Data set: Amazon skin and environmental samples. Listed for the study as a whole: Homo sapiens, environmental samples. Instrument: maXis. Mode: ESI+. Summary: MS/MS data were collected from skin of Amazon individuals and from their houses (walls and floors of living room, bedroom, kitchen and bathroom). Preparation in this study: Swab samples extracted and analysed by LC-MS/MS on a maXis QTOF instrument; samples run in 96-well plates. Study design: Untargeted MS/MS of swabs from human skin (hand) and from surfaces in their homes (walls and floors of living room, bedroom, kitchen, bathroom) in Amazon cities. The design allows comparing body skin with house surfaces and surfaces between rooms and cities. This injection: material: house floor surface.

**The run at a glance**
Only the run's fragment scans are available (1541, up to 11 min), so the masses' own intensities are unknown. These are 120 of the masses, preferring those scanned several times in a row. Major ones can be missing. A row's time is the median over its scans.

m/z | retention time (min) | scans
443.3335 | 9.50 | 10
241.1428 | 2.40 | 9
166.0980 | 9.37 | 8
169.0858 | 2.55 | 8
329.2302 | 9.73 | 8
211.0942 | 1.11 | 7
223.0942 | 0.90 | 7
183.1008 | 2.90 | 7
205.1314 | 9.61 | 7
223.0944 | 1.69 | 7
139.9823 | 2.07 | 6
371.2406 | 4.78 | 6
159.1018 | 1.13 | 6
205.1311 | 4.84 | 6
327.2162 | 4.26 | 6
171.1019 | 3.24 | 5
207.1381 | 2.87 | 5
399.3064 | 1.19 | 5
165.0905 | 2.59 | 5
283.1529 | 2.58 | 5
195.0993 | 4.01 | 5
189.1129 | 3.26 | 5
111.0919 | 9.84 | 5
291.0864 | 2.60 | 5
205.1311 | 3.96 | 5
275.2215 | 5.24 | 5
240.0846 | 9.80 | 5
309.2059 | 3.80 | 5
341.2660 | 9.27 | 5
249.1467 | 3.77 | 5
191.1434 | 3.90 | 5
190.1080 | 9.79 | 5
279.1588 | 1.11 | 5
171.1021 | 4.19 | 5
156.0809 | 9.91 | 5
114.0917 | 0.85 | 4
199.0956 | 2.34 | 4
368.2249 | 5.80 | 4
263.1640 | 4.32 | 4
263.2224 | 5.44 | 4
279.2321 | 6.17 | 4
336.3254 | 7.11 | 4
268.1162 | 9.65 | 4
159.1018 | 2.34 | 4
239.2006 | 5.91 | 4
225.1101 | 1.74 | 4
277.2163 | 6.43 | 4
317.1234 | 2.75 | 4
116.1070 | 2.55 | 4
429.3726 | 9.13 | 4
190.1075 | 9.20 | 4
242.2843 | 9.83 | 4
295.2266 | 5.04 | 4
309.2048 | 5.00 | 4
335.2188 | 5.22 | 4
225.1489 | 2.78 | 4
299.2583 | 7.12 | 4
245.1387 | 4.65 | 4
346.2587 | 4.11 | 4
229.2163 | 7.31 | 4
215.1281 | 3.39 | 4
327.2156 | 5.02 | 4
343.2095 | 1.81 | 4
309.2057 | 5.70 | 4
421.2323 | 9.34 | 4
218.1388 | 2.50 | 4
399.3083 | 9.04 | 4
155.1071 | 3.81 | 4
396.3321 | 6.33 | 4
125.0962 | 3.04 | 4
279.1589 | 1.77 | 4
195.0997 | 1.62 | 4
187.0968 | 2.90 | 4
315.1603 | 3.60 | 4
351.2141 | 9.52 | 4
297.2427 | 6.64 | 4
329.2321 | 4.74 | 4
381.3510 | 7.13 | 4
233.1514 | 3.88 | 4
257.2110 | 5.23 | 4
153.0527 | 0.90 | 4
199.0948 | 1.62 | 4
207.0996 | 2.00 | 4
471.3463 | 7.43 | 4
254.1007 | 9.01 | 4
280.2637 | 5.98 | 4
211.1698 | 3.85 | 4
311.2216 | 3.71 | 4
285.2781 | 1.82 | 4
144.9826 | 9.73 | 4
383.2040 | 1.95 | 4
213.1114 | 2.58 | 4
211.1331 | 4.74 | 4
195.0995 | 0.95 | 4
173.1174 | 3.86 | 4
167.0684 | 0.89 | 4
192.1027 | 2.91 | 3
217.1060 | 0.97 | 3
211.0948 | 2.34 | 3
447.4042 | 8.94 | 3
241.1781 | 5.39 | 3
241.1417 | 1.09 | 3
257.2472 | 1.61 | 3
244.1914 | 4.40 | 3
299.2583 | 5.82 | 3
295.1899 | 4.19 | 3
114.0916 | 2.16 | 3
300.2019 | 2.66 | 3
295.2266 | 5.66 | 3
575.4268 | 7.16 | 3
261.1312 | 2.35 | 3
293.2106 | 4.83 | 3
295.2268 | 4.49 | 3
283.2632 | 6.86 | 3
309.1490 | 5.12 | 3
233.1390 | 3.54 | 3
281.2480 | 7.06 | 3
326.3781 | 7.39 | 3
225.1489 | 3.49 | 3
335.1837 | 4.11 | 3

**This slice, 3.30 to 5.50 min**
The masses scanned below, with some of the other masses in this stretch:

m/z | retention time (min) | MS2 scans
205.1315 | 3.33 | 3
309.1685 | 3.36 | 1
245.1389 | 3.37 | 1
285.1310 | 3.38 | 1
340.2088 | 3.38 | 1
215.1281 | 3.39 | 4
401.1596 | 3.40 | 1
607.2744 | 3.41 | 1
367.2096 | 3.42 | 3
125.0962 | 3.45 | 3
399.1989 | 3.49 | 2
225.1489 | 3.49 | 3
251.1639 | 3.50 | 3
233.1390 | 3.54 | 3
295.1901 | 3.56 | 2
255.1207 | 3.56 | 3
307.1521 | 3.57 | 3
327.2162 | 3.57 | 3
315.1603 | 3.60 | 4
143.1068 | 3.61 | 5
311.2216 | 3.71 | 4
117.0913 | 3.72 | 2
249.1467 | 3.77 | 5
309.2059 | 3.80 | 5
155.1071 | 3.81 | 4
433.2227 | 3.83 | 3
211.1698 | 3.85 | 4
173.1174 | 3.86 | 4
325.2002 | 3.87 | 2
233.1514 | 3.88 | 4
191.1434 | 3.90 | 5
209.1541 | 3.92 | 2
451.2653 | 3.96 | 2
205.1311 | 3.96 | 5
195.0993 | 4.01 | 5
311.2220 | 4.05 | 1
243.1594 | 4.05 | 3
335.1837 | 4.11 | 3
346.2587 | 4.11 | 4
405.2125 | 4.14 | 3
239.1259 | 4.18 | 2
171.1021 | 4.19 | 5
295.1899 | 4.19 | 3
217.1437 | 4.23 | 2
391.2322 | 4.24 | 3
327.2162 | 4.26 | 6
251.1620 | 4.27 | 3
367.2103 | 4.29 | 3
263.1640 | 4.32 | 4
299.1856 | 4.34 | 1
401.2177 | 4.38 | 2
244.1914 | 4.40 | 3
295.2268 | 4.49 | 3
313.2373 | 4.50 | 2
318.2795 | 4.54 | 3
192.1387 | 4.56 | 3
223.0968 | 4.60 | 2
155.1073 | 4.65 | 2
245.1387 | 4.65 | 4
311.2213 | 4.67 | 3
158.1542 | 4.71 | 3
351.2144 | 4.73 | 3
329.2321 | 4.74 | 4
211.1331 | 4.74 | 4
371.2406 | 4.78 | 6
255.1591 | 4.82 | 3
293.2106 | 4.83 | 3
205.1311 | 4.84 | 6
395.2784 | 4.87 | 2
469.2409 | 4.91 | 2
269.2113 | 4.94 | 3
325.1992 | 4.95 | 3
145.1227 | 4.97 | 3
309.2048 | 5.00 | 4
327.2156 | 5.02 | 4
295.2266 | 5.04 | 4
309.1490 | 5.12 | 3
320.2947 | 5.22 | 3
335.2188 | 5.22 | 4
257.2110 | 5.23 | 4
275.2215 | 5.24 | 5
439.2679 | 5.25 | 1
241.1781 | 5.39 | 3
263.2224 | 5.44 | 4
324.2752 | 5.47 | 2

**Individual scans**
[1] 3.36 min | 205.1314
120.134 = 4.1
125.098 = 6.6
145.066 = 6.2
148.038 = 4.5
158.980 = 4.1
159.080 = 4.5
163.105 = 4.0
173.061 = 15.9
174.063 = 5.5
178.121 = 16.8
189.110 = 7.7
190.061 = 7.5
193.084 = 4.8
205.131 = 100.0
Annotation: The ion is C10H18N2NaO+. This ion alone may not settle the call.

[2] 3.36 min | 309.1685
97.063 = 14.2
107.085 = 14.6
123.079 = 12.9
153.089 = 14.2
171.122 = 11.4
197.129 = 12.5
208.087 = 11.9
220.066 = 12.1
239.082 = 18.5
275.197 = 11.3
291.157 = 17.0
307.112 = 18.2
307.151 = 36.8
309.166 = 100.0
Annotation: Ion formula probably C15H26NaO5+. A better scan would help confirm this.

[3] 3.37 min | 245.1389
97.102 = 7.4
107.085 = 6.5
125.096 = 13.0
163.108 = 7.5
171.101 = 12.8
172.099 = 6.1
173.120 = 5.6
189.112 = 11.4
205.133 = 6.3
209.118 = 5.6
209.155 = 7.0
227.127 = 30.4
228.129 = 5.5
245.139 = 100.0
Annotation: The ion is C12H21O5+. Estimated probability 0.96.
Annotated peaks: 245.139: C12H21O5+ precursor | 227.127: C12H19O4+ loss of H2O | 209.118: C12H17O3+ loss of 2 H2O | 189.112: C9H17O4+ loss of C3H4O | 171.101: C9H15O3+ loss of C3H6O2 | 125.096: C8H13O+ | 107.085: C8H11+ | 97.102: C7H13+

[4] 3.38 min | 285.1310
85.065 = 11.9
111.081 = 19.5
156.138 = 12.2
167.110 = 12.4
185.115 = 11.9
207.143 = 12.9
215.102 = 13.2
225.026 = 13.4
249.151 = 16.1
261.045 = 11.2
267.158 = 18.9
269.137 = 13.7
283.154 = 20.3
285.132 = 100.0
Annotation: The ion is C12H22NaO6+. This ion alone may not settle the call.

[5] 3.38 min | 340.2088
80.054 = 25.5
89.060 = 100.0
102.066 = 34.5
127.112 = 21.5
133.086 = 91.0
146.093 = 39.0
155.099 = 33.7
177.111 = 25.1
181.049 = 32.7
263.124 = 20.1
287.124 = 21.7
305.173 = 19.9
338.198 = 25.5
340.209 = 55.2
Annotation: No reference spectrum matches. Formula: undetermined. Low-mass fragments fit 89.060 C4H9O2+.

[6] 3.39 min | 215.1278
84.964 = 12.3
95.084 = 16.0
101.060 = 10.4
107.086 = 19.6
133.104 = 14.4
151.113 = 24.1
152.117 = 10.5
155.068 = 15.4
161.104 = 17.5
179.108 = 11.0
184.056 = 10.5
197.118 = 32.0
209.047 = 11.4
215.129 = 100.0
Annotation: Ion formula probably C11H19O4+.

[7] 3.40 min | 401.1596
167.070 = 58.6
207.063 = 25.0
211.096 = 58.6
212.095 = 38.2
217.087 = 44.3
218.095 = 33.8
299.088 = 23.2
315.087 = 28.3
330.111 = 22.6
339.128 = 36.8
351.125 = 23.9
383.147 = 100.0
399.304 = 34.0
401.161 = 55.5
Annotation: Likely formula C22H24O7 ([M+H]+, ion C22H25O7+). Estimated probability 0.73.
Annotated peaks: 401.161: C22H25O7+ precursor | 383.147: C22H23O6+ loss of H2O | 351.125: C21H19O5+ | 330.111: C18H18O6+• | 315.087: C17H15O6+ loss of C5H10O | 218.095: C13H14O3+• | 217.087: C13H13O3+ | 211.096: C11H15O4+ | 167.070: C9H11O3+

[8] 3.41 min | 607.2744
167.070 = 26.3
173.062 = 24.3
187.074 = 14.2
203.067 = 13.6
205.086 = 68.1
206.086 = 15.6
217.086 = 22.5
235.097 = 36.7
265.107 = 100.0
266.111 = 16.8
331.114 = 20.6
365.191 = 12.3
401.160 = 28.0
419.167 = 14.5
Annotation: Likely formula C31H42O12 ([M+H]+, ion C31H43O12+). Estimated probability 0.75.
Annotated peaks: 419.167: C22H27O8+ | 401.160: C22H25O7+ | 265.107: C14H17O5+ | 235.097: C13H15O4+ | 217.086: C13H13O3+ | 205.086: C12H13O3+ | 167.070: C9H11O3+

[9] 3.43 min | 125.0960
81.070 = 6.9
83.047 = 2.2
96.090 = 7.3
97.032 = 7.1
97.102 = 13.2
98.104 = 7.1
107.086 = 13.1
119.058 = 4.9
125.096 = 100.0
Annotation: The ion is C8H13O+. Estimated probability 0.96.
Annotated peaks: 125.096: C8H13O+ precursor | 107.086: C8H11+ loss of H2O | 97.102: C7H13+ loss of CO | 81.070: C6H9+ loss of C2H4O
Possible structures for C8H12O [M+H]+ (probability): 2,3-Dimethyl-2-cyclohexen-1-one, CC1=C(C)C(=O)CCC1: 0.12 | 3-methylidenehept-6-en-2-one, C=CCCC(=C)C(C)=O: 0.08 | 2E,7-Octadienal, C=CCCCC=CC=O: 0.04 | none of these: 0.76

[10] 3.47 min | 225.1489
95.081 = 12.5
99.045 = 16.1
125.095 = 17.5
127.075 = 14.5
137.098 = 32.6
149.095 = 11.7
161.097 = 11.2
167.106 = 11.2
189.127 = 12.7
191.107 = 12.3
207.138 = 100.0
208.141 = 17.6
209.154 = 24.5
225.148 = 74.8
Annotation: Likely formula C13H20O3 ([M+H]+, ion C13H21O3+). Estimated probability 0.92.
Annotated peaks: 225.148: C13H21O3+ precursor | 207.138: C13H19O2+ loss of H2O | 191.107: C12H15O2+ | 189.127: C13H17O+ loss of 2 H2O | 167.106: C10H15O2+ loss of C3H6O | 161.097: C11H13O+ | 149.095: C10H13O+ loss of C3H8O2 | 127.075: C7H11O2+ loss of C6H10O | 125.095: C8H13O+ | 99.045: C5H7O2+

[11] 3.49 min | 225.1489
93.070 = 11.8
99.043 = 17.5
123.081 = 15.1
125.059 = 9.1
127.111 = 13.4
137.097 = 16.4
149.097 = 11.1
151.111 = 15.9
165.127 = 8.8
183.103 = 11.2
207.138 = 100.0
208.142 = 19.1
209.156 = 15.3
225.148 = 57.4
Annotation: The ion is C13H21O3+. Estimated probability 1.00.
Annotated peaks: 225.148: C13H21O3+ precursor | 207.138: C13H19O2+ loss of H2O | 165.127: C11H17O+ loss of C2H4O2 | 151.111: C10H15O+ loss of C3H6O2 | 149.097: C10H13O+ loss of C3H8O2 | 137.097: C9H13O+ loss of C4H8O2 | 127.111: C8H15O+ loss of C5H6O2 | 125.059: C7H9O2+ | 123.081: C8H11O+ | 99.043: C5H7O2+ | 93.070: C7H9+

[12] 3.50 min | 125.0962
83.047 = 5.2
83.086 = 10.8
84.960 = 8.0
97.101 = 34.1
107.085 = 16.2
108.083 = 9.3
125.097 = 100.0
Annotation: The ion is C8H13O+. Possibly formed in the source. Estimated probability 1.00.
Annotated peaks: 125.097: C8H13O+ precursor | 107.085: C8H11+ loss of H2O | 97.101: C7H13+ loss of CO | 83.086: C6H11+ loss of C2H2O

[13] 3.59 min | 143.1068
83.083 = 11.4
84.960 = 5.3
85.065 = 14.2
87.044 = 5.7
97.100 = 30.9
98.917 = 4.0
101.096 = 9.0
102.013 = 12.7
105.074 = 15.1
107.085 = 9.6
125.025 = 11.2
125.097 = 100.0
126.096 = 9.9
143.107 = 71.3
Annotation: Likely formula C8H14O2 ([M+H]+, ion C8H15O2+). Estimated probability 0.91.
Annotated peaks: 143.107: C8H15O2+ precursor | 125.097: C8H13O+ loss of H2O | 107.085: C8H11+ loss of 2 H2O | 101.096: C6H13O+ loss of C2H2O | 97.100: C7H13+ loss of CH2O2 | 87.044: C4H7O2+ loss of C4H8 | 85.065: C5H9O+ loss of C3H6O
Possible structures for C8H14O2 [M+H]+ (probability): CCCC1CCCC(=O)O1: 0.12 | 2-hydroxy-2,5,5-trimethylcyclopentan-1-one, CC1(C)CCC(C)(O)C1=O: 0.04 | gamma-Octanolactone, CCCCC1CCC(=O)O1: 0.03 | 3,6-Octanedione, CCC(=O)CCC(=O)CC: 0.03 | none of these: 0.78

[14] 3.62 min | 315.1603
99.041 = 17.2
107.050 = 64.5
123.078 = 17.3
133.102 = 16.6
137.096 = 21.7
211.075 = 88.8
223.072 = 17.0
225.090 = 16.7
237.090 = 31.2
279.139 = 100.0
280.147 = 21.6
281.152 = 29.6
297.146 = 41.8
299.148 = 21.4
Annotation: The ion is C19H23O4+. Estimated probability 0.99.
Annotated peaks: 280.147: C19H20O2+• | 279.139: C19H19O2+ loss of 2 H2O | 237.090: C16H13O2+ | 225.090: C15H13O2+ loss of C4H10O2 | 211.075: C14H11O2+ | 137.096: C9H13O+ | 107.050: C7H7O+

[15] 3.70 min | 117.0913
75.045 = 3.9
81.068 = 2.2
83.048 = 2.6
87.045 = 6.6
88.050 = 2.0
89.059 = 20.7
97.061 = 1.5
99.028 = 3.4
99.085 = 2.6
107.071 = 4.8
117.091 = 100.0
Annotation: Likely formula C6H12O2 ([M+H]+, ion C6H13O2+). Estimated probability 0.97. Class: Fatty Acyls.
Annotated peaks: 117.091: C6H13O2+ precursor | 89.059: C4H9O2+ loss of C2H4 | 87.045: C4H7O2+ loss of C2H6 | 83.048: C5H7O+ | 75.045: C3H7O2+ loss of C3H6
Possible structures for C6H12O2 [M+H]+ (probability): hexanoate, CCCCCC(=O)O: 0.37 | 4-Methylvaleric acid, CC(C)CCC(=O)O: 0.07 | 2-Methylvaleric Acid, CCCC(C)C(=O)O: 0.04 | 2,2-dimethylbutyric acid, CCC(C)(C)C(=O)O: 0.03 | 2-ethylbutyric acid, CCC(CC)C(=O)O: 0.03 | none of these: 0.46

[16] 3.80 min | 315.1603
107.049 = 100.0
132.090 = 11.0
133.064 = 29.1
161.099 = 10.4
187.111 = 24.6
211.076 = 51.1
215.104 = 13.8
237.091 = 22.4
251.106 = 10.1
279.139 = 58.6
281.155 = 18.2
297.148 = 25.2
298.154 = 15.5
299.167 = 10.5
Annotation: The ion is C19H23O4+. Estimated probability 0.95.
Annotated peaks: 297.148: C19H21O3+ loss of H2O | 279.139: C19H19O2+ loss of 2 H2O | 251.106: C17H15O2+ | 237.091: C16H13O2+ | 211.076: C14H11O2+ | 187.111: C13H15O+ | 133.064: C9H9O+ | 107.049: C7H7O+

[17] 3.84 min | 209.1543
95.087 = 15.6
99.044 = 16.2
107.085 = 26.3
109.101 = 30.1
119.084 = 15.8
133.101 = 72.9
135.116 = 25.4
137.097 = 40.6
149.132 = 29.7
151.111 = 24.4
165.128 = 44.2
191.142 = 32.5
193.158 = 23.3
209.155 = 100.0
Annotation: The ion is C13H21O2+. Estimated probability 1.00.
Annotated peaks: 209.155: C13H21O2+ precursor | 191.142: C13H19O+ loss of H2O | 165.128: C11H17O+ loss of C2H4O | 151.111: C10H15O+ loss of C3H6O | 149.132: C11H17+ loss of C2H4O2 | 137.097: C9H13O+ loss of C4H8O | 135.116: C10H15+ loss of C3H6O2 | 133.101: C10H13+ loss of C3H8O2 | 109.101: C8H13+ | 107.085: C8H11+ | 99.044: C5H7O2+

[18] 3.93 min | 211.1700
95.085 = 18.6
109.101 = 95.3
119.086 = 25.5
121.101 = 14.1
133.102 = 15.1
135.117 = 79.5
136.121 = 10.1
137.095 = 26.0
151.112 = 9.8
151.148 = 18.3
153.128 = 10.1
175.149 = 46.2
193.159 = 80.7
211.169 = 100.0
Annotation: The ion is C13H23O2+. Estimated probability 1.00.
Annotated peaks: 211.169: C13H23O2+ precursor | 193.159: C13H21O+ loss of H2O | 175.149: C13H19+ loss of 2 H2O | 153.128: C10H17O+ loss of C3H6O | 151.148: C11H19+ loss of C2H4O2 | 151.112: C10H15O+ loss of C3H8O | 137.095: C9H13O+ loss of C4H10O | 135.117: C10H15+ loss of C3H8O2 | 133.102: C10H13+ | 121.101: C9H13+ loss of C4H10O2 | 109.101: C8H13+ | 95.085: C7H11+

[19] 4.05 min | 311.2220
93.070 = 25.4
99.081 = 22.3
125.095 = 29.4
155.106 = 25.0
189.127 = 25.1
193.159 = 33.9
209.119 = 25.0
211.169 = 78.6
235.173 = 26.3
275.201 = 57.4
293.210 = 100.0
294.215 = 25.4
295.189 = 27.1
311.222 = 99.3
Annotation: The ion is C18H31O4+. Estimated probability 0.99.
Annotated peaks: 311.222: C18H31O4+ precursor | 295.189: C17H27O4+ loss of CH4 | 293.210: C18H29O3+ loss of H2O | 275.201: C18H27O2+ loss of 2 H2O | 211.169: C13H23O2+ | 193.159: C13H21O+ | 155.106: C9H15O2+ | 125.095: C8H13O+ | 99.081: C6H11O+ | 93.070: C7H9+

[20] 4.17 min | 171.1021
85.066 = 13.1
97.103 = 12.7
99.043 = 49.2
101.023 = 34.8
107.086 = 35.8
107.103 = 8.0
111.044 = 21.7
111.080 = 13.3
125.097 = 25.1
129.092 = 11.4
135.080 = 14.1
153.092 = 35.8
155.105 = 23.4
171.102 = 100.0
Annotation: The ion is C9H15O3+. Estimated probability 1.00.
Annotated peaks: 171.102: C9H15O3+ precursor | 153.092: C9H13O2+ loss of H2O | 135.080: C9H11O+ loss of 2 H2O | 129.092: C7H13O2+ loss of C2H2O | 111.080: C7H11O+ loss of C2H4O2 | 111.044: C6H7O2+ loss of C3H8O | 107.086: C8H11+ loss of CH2O2 + H2O | 101.023: C4H5O3+ loss of C5H10 | 99.043: C5H7O2+ loss of C4H8O

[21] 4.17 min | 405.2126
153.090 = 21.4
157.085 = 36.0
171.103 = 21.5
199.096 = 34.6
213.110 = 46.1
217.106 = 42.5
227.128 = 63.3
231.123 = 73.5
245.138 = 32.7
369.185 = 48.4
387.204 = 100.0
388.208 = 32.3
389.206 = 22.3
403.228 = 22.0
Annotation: Formula only (level 4): C19H32O9, [M+H]+.
Annotated peaks: 387.204: C19H31O8+ loss of H2O | 245.138: C12H21O5+ | 231.123: C11H19O5+ | 227.128: C12H19O4+ | 217.106: C10H17O5+ | 199.096: C10H15O4+ | 171.103: C9H15O3+ | 157.085: C8H13O3+ | 153.090: C9H13O2+

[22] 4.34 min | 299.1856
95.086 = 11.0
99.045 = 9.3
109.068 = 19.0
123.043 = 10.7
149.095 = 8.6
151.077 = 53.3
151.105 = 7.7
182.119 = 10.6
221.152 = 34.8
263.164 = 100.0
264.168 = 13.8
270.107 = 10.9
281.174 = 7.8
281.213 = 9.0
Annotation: Likely formula C16H26O5 ([M+H]+, ion C16H27O5+). Estimated probability 0.78.
Annotated peaks: 281.174: C16H25O4+ loss of H2O | 263.164: C16H23O3+ loss of 2 H2O | 221.152: C14H21O2+ loss of C2H6O3 | 149.095: C10H13O+ | 99.045: C5H7O2+ | 95.086: C7H11+
Possible structures for C16H26O5 [M+H]+ (probability): CCCCCCC(O)C1CC(O)C2=C(O1)C(O)CCC2=O: 0.21 | COC1=C(OC)C(O)C(CC=C(C)CCCO)C(C)C1=O: 0.07 | none of these: 0.72

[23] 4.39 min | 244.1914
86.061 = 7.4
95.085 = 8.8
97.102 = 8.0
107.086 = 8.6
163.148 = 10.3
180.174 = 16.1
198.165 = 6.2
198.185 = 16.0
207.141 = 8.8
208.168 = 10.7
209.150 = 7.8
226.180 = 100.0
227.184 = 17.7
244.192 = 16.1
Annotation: Likely formula C13H25NO3 ([M+H]+, ion C13H26NO3+). Estimated probability 0.97.
Annotated peaks: 244.192: C13H26NO3+ precursor | 226.180: C13H24NO2+ loss of H2O | 198.185: C12H24NO+ loss of CH2O2 | 180.174: C12H22N+ loss of CH2O2 + H2O | 163.148: C12H19+ | 107.086: C8H11+ | 95.085: C7H11+
Possible structures for C13H25NO3 [M+H]+ (probability): 13-amino-13-oxotridecanoic acid, NC(=O)CCCCCCCCCCCC(=O)O (in silico): 0.16 | N-Undecanoylglycine, CCCCCCCCCCC(=O)NCC(=O)O: 0.07 | none of these: 0.77

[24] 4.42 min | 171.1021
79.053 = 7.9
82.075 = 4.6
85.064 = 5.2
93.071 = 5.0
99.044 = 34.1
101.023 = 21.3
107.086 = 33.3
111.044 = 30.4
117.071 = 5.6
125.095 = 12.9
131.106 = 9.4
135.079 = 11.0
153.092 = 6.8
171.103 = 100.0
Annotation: The ion is C9H15O3+. Estimated probability 1.00.
Annotated peaks: 171.103: C9H15O3+ precursor | 125.095: C8H13O+ loss of CH2O2 | 117.071: C9H9+ loss of 3 H2O | 111.044: C6H7O2+ loss of C3H8O | 107.086: C8H11+ loss of CH2O2 + H2O | 101.023: C4H5O3+ loss of C5H10 | 99.044: C5H7O2+ loss of C4H8O | 93.071: C7H9+ loss of C2H6O3 | 85.064: C5H9O+ loss of C4H6O2

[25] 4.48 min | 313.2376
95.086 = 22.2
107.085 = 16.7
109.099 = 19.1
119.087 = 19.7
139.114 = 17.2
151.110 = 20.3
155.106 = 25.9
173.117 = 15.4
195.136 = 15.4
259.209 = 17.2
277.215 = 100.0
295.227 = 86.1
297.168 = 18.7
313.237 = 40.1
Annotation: The ion is C18H33O4+. Estimated probability 0.97.
Annotated peaks: 313.237: C18H33O4+ precursor | 295.227: C18H31O3+ loss of H2O | 277.215: C18H29O2+ loss of 2 H2O | 173.117: C9H17O3+ | 155.106: C9H15O2+ | 107.085: C8H11+ | 95.086: C7H11+

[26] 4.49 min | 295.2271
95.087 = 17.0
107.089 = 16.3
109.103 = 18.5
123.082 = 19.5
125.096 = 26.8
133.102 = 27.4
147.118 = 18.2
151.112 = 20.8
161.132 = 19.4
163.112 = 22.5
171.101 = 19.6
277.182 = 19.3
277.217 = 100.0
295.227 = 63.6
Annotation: The ion is C18H31O3+. Estimated probability 1.00.
Annotated peaks: 295.227: C18H31O3+ precursor | 277.217: C18H29O2+ loss of H2O | 171.101: C9H15O3+ | 163.112: C11H15O+ | 161.132: C12H17+ | 151.112: C10H15O+ | 133.102: C10H13+ | 125.096: C8H13O+

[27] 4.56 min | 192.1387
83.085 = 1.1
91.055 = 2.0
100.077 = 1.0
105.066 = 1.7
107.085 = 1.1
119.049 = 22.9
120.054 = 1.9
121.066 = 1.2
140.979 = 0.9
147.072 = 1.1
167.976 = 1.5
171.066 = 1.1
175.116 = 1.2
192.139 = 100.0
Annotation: The ion is C12H18NO+. Estimated probability 1.00.
Annotated peaks: 192.139: C12H18NO+ precursor | 119.049: C8H7O+ loss of C4H11N | 107.085: C8H11+ loss of C4H7NO | 100.077: C5H10NO+ loss of C7H8 | 91.055: C7H7+ | 83.085: C6H11+

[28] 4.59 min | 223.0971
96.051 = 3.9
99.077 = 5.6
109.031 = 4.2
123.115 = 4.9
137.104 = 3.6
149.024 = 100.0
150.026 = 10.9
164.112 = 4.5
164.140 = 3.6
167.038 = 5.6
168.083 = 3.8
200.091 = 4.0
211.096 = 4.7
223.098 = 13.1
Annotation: Likely formula C12H14O4 ([M+H]+, ion C12H15O4+). Estimated probability 0.94.
Annotated peaks: 223.098: C12H15O4+ precursor | 149.024: C8H5O3+ loss of C4H10O
Possible structures for C12H14O4 [M+H]+ (probability): Diethyl phthalate, CCOC(=O)c1ccccc1C(=O)OCC: 0.07 | Monobutyl phthalate, CCCCOC(=O)c1ccccc1C(=O)O: 0.05 | none of these: 0.88

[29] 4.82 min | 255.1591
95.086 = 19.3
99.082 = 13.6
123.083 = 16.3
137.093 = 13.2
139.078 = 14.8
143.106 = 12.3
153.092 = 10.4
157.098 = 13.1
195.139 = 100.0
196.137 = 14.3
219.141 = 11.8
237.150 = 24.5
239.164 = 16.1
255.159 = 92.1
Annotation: The ion is C14H23O4+. Estimated probability 0.97.
Annotated peaks: 255.159: C14H23O4+ precursor | 195.139: C12H19O2+ loss of C2H4O2 | 153.092: C9H13O2+ | 143.106: C8H15O2+ | 99.082: C6H11O+ | 95.086: C7H11+

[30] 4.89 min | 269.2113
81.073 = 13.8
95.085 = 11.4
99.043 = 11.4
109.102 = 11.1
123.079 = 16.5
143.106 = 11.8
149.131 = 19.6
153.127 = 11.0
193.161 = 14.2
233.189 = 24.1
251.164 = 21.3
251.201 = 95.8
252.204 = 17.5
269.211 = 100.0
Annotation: The ion is C16H29O3+. Estimated probability 0.96.
Annotated peaks: 269.211: C16H29O3+ precursor | 251.201: C16H27O2+ loss of H2O | 233.189: C16H25O+ loss of 2 H2O | 153.127: C10H17O+ | 143.106: C8H15O2+ | 99.043: C5H7O2+ | 95.085: C7H11+

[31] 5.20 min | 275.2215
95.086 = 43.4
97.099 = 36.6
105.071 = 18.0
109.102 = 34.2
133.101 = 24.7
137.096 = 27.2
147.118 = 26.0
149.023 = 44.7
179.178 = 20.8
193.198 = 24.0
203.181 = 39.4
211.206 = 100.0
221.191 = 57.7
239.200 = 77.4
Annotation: Likely formula C15H30O4 ([M+H]+, ion C15H31O4+). Estimated probability 0.99.
Annotated peaks: 239.200: C15H27O2+ loss of 2 H2O | 221.191: C15H25O+ loss of 3 H2O | 211.206: C14H27O+ loss of CH2O2 + H2O | 179.178: C13H23+ | 147.118: C11H15+ | 137.096: C9H13O+ | 133.101: C10H13+ | 109.102: C8H13+ | 95.086: C7H11+

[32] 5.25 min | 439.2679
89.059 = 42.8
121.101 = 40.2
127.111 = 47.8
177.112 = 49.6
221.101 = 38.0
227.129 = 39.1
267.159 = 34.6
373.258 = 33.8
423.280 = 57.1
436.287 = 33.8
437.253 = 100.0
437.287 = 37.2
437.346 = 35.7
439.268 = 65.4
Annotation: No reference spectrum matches. Formula: undetermined. Low-mass fragments fit 121.101 C9H13+, 89.059 C4H9O2+.

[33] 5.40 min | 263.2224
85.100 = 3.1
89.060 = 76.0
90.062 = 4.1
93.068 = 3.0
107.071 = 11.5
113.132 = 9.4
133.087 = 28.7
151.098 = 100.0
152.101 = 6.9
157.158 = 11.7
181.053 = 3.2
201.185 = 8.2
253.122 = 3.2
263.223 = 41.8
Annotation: Likely formula C14H30O4 ([M+H]+, ion C14H31O4+). Estimated probability 0.97.
Annotated peaks: 263.223: C14H31O4+ precursor | 201.185: C12H25O2+ loss of C2H6O2 | 157.158: C10H21O+ | 151.098: C6H15O4+ | 113.132: C8H17+ | 107.071: C4H11O3+
Possible structures for C14H30O4 [M+H]+ (probability): 2-[2-(2-octoxyethoxy)ethoxy]ethanol, CCCCCCCCOCCOCCOCCO: 0.50 | 2-[2-[2-(2-ethylhexoxy)ethoxy]ethoxy]ethanol, CCCCC(CC)COCCOCCOCCO: 0.04 | none of these: 0.46

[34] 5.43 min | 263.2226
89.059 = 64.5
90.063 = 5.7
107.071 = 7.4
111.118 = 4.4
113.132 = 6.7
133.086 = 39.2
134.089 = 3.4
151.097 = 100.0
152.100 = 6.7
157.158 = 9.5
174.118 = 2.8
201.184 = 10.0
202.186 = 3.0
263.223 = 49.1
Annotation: Likely formula C14H30O4 ([M+H]+, ion C14H31O4+). Estimated probability 0.97. Class: Organooxygen compounds.
Annotated peaks: 263.223: C14H31O4+ precursor | 201.184: C12H25O2+ loss of C2H6O2 | 157.158: C10H21O+ | 151.097: C6H15O4+ | 113.132: C8H17+ | 111.118: C8H15+ | 107.071: C4H11O3+
Possible structures for C14H30O4 [M+H]+ (probability): 2-[2-(2-octoxyethoxy)ethoxy]ethanol, CCCCCCCCOCCOCCOCCO: 0.50 | 2-[2-[2-(2-ethylhexoxy)ethoxy]ethoxy]ethanol, CCCCC(CC)COCCOCCOCCO: 0.04 | none of these: 0.46

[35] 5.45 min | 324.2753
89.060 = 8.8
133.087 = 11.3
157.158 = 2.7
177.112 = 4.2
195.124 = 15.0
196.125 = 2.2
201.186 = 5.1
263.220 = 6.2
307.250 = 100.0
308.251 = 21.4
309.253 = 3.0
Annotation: Likely formula C16H34O5 ([M+NH4]+, ion C16H38NO5+). Estimated probability 0.99. Class: Organooxygen compounds.
Annotated peaks: 307.250: C16H35O5+ loss of NH3 | 263.220: C14H31O4+ loss of C2H7NO | 195.124: C8H19O5+ | 177.112: C8H17O4+ | 133.087: C6H13O3+ | 89.060: C4H9O2+
Possible structures for C16H34O5 [M+NH4]+ (probability): CCCCCCCCOCCOCCOCCOCCO: 0.47 | 2-[2-[2-[2-(6-methylheptoxy)ethoxy]ethoxy]ethoxy]ethanol, CC(C)CCCCCOCCOCCOCCOCCO: 0.11 | 2-[2-[2-[2-(5-methylheptoxy)ethoxy]ethoxy]ethoxy]ethanol, CCC(C)CCCCOCCOCCOCCOCCO: 0.09 | 2-[2-[2-[2-(3-methylheptoxy)ethoxy]ethoxy]ethoxy]ethanol, CCCCC(C)CCOCCOCCOCCOCCO: 0.06 | none of these: 0.27

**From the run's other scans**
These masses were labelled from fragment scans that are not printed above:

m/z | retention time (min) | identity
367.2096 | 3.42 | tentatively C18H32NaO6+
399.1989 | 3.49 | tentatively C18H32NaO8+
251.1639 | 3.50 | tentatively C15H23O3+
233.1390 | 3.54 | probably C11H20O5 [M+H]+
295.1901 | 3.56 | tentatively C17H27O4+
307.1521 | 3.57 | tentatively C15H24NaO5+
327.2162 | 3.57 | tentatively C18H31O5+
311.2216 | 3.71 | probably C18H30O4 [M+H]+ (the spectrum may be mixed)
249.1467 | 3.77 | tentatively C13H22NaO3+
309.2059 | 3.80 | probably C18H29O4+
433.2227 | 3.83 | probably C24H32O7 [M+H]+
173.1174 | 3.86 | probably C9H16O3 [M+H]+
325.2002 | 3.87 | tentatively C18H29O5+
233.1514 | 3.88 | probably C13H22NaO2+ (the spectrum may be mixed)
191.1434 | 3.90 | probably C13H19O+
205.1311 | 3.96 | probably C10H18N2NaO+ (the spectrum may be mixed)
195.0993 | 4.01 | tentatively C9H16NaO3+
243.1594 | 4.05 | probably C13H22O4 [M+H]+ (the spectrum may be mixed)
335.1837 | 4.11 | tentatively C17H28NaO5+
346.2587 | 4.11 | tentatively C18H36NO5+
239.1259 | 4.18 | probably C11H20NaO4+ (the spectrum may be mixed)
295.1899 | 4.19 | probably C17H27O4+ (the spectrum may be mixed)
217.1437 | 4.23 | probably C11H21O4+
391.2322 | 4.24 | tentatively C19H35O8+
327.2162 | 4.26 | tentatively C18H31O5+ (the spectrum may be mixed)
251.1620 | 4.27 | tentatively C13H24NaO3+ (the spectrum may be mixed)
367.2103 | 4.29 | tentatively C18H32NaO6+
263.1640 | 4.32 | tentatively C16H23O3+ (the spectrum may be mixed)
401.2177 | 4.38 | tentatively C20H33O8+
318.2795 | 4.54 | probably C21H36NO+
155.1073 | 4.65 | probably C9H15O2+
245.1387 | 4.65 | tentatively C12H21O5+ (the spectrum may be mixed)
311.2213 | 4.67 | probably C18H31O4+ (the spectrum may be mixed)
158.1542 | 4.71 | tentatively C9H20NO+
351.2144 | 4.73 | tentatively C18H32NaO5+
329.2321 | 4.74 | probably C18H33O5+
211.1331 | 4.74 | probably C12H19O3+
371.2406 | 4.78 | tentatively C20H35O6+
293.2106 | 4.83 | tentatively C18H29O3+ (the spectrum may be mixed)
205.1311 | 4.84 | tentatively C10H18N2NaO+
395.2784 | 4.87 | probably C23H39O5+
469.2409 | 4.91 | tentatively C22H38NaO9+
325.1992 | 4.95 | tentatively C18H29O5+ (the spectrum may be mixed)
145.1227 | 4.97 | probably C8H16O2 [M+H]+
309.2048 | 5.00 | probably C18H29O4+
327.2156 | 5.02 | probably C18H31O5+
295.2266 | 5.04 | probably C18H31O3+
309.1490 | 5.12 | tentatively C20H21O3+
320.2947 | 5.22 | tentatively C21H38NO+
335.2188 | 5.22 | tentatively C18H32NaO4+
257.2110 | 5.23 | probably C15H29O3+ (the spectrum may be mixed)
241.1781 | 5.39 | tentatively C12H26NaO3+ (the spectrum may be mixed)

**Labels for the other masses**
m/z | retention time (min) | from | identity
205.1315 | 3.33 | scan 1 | probably C10H18N2NaO+
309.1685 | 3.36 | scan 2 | tentatively C15H26NaO5+
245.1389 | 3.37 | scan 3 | C12H21O5+
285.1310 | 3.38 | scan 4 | probably C12H22NaO6+
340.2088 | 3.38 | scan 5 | unlabelled
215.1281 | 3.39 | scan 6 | tentatively C11H19O4+
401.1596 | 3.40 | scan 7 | probably C22H24O7 [M+H]+
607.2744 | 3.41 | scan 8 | probably C31H42O12 [M+H]+
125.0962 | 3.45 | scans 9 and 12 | C8H13O+
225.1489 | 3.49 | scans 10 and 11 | probably C13H20O3 [M+H]+
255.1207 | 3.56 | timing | probably [M+Na]+ of the molecule that gives 233.1390 (C11H20O5)
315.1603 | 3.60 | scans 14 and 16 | C19H23O4+
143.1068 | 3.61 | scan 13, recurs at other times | probably C8H14O2 [M+H]+ (perhaps background, or a peak's tail)
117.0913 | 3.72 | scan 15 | probably C6H12O2 [M+H]+
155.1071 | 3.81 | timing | probably [M+H-H2O]+ of the molecule that gives 173.1174 (C9H16O3)
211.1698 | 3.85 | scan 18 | C13H23O2+
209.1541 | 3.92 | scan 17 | C13H21O2+
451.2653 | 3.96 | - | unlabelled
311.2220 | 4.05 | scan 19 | C18H31O4+
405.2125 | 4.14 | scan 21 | probably C19H32O9 [M+H]+
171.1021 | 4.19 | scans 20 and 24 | C9H15O3+
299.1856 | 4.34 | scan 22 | probably C16H26O5 [M+H]+
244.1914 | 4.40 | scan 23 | probably C13H25NO3 [M+H]+
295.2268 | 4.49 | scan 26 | C18H31O3+
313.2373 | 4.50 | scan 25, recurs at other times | C18H33O4+ (perhaps background, or a peak's tail)
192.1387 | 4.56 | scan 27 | C12H18NO+
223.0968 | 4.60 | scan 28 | probably C12H14O4 [M+H]+
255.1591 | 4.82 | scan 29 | C14H23O4+
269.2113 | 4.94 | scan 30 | C16H29O3+
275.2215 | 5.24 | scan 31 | probably C15H30O4 [M+H]+
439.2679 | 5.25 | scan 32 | unlabelled
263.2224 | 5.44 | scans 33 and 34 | probably C14H30O4 [M+H]+
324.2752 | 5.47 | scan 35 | probably C16H34O5 [M+NH4]+

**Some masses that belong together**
- At 3.54 min, 2 masses probably come from one molecule, C11H20O5: 233.1390 [M+H]+ and 255.1207 [M+Na]+.
- At 3.86 min, 2 masses probably come from one molecule, C9H16O3: 173.1174 [M+H]+ and 155.1071 [M+H-H2O]+.